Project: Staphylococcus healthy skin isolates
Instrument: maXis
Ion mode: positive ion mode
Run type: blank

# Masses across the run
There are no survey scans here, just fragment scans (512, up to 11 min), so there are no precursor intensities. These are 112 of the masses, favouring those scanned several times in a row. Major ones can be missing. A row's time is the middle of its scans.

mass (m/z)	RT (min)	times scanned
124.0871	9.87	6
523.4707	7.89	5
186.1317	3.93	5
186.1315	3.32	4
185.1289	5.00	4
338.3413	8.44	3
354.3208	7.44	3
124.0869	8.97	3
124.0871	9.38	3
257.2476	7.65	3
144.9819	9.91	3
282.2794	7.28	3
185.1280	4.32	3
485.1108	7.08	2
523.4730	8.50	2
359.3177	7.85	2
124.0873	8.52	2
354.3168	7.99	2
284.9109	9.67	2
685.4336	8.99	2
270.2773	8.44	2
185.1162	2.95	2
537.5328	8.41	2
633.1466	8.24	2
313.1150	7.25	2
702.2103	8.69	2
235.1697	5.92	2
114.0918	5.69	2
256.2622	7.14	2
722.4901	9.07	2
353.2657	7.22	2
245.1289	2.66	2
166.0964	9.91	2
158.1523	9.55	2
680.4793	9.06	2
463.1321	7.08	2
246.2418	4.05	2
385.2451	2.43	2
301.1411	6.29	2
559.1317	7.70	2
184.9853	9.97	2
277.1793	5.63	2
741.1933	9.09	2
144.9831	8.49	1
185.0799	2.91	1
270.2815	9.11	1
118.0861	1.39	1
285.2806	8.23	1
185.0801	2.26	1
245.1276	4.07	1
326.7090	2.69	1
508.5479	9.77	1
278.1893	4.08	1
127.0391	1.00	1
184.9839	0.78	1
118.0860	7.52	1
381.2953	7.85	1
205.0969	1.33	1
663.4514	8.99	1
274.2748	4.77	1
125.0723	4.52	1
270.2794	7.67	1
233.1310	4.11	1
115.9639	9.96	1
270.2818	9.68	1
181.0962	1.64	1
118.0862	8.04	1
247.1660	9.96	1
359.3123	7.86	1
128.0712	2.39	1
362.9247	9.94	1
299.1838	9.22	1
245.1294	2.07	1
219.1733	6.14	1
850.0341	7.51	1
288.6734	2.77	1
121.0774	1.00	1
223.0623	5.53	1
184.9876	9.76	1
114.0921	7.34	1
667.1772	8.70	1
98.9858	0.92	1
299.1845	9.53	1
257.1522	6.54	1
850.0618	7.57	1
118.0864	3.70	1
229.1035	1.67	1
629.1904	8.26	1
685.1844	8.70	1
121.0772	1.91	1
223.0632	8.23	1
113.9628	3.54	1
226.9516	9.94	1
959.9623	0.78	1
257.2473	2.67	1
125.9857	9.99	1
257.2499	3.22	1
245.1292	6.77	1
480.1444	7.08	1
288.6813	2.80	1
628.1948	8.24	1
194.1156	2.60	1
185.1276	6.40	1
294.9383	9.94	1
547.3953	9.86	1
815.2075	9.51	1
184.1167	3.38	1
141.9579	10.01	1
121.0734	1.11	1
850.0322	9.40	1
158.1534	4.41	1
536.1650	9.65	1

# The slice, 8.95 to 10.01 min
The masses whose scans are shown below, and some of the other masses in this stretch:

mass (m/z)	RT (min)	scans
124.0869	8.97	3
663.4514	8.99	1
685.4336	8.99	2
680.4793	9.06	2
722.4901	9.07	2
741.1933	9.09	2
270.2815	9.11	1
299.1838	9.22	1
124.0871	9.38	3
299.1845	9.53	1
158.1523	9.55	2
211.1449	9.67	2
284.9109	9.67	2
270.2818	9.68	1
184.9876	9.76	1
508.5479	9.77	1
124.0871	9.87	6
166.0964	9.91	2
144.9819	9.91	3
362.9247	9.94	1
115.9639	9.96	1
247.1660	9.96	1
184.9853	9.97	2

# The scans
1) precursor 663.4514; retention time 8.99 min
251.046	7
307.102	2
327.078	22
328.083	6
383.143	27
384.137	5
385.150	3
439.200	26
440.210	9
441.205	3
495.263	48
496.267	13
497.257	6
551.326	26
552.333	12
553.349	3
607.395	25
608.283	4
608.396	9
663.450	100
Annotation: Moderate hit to Tris(2,4-di-tert-butylphenyl)phosphate, CC(C)(C)c1ccc(OP(=O)(Oc2ccc(C(C)(C)C)cc2C(C)(C)C)Oc2ccc(C(C)(C)C)cc2C(C)(C)C)c(C(C)(C)C)c1; C42H63O4P as [M+H]+. The formula is firmer than the structure. (Organic acids and derivatives > Organic phosphoric acids and derivatives).
Peak assignments:
383.143 C22H24O4P+
439.200 C26H32O4P+
495.263 C30H40O4P+
551.326 C34H48O4P+
607.395 C38H56O4P+ loss of C4H8
663.450 C42H64O4P+ (precursor)

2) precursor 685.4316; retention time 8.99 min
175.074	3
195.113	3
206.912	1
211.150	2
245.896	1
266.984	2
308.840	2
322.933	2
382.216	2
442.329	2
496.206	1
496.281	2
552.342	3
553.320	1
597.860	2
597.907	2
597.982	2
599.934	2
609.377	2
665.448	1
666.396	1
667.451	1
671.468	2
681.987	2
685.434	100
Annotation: Elutes with scan 1, and the two masses fit one molecule, C42H63O4P, as [M+H]+ there and [M+Na]+ here. That would make the ion C42H63NaO4P+.

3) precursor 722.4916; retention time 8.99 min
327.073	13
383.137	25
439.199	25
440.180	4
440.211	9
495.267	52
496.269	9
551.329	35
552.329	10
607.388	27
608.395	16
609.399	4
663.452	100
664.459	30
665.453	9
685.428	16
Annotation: Best ion formula, uncertain: C44H69NO5P+. (p = 0.58).
Peak assignments:
383.137 C22H24O4P+
439.199 C26H32O4P+
495.267 C30H40O4P+
551.329 C34H48O4P+
607.388 C38H56O4P+
663.452 C42H64O4P+ loss of C2H5NO

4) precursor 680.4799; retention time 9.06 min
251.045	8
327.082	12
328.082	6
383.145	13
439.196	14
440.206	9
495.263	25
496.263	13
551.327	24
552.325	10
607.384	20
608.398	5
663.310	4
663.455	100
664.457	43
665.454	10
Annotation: Appears at about the same time as scan 1, and the two masses fit one molecule, C42H63O4P, as [M+H]+ there and [M+NH4]+ here. [M+NH4]+ of C42H63O4P, probably Tris(2,4-di-tert-butylphenyl)phosphate, CC(C)(C)c1ccc(OP(=O)(Oc2ccc(C(C)(C)C)cc2C(C)(C)C)Oc2ccc(C(C)(C)C)cc2C(C)(C)C)c(C(C)(C)C)c1. (p = 0.81). Likely class: Organic phosphoric acids and derivatives.
Peak assignments:
251.045 C12H12O4P+
495.263 C30H40O4P+
496.263 C29H39NO4P+
551.327 C34H48O4P+
552.325 C33H47NO4P+
607.384 C38H56O4P+ loss of C4H11N
663.455 C42H64O4P+ loss of NH3
Candidates for C42H63O4P [M+NH4]+, with the chance of each:
Tris(2,4-di-tert-butylphenyl)phosphate, CC(C)(C)c1ccc(OP(=O)(Oc2ccc(C(C)(C)C)cc2C(C)(C)C)Oc2ccc(C(C)(C)C)cc2C(C)(C)C)c(C(C)(C)C)c1, p=81%
something else, p=19%

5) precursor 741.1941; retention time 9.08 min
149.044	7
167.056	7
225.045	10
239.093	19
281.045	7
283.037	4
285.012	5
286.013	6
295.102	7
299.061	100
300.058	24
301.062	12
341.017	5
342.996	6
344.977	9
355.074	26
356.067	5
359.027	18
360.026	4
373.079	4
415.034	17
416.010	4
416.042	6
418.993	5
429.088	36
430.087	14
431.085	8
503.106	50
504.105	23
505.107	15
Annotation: Likely siloxane background ion. (p = 0.95)

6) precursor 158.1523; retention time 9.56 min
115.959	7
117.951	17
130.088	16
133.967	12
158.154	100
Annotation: Best ion formula, uncertain: C9H20NO+. A better scan would help confirm this.

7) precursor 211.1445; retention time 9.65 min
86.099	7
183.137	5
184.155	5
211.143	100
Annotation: Best ion formula, uncertain: C11H19N2O2+. A better scan would help confirm this.

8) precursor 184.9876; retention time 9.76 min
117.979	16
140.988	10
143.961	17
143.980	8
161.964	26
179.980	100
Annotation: Likely inorganic or metal-containing ion. A better scan would help confirm this. (p = 0.72)

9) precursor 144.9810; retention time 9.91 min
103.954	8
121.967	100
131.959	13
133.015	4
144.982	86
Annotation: Likely inorganic or metal-containing ion. (p = 0.80)

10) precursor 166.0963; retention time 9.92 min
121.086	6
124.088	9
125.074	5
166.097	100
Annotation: Ion formula C8H12N3O+; adduct and structure open. A better scan would help confirm this.

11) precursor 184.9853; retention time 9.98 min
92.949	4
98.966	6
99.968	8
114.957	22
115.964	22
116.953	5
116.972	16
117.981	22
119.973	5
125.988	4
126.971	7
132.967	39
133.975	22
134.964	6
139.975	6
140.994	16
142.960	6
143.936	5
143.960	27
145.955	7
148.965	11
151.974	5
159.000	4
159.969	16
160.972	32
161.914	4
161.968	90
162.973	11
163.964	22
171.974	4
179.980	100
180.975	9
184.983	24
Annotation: Likely inorganic or metal-containing ion. A better scan would help confirm this. (p = 0.78)

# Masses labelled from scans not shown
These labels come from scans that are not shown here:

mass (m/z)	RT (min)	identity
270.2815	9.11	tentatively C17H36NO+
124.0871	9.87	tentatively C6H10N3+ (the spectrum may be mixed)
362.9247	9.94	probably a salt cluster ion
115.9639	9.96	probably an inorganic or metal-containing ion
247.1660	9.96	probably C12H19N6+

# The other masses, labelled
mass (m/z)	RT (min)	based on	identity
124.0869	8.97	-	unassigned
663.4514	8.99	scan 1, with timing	probably [M+H]+ of the molecule that gives 680.4793 (likely Tris(2,4-di-tert-butylphenyl)phosphate), usually a lab contaminant
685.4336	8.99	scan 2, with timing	probably [M+Na]+ of the molecule that gives 680.4793 (likely Tris(2,4-di-tert-butylphenyl)phosphate), usually a lab contaminant
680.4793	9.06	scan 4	likely Tris(2,4-di-tert-butylphenyl)phosphate, C42H63O4P [M+NH4]+, usually a lab contaminant
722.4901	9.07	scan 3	tentatively C44H69NO5P+
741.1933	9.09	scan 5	probably a siloxane background ion
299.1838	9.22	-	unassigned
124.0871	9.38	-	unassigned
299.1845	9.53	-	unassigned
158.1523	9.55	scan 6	tentatively C9H20NO+
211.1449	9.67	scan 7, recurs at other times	tentatively C11H19N2O2+ (perhaps background, or a peak's tail)
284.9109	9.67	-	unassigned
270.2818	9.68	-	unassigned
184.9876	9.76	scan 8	probably an inorganic or metal-containing ion
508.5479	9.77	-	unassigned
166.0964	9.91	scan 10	probably C8H12N3O+
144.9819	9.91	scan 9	probably an inorganic or metal-containing ion
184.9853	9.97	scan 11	probably an inorganic or metal-containing ion

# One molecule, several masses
- At 9.06 min, 3 masses probably come from one molecule, likely Tris(2,4-di-tert-butylphenyl)phosphate (C42H63O4P), usually a lab contaminant: 680.4793 [M+NH4]+, 663.4514 [M+H]+ and 685.4336 [M+Na]+.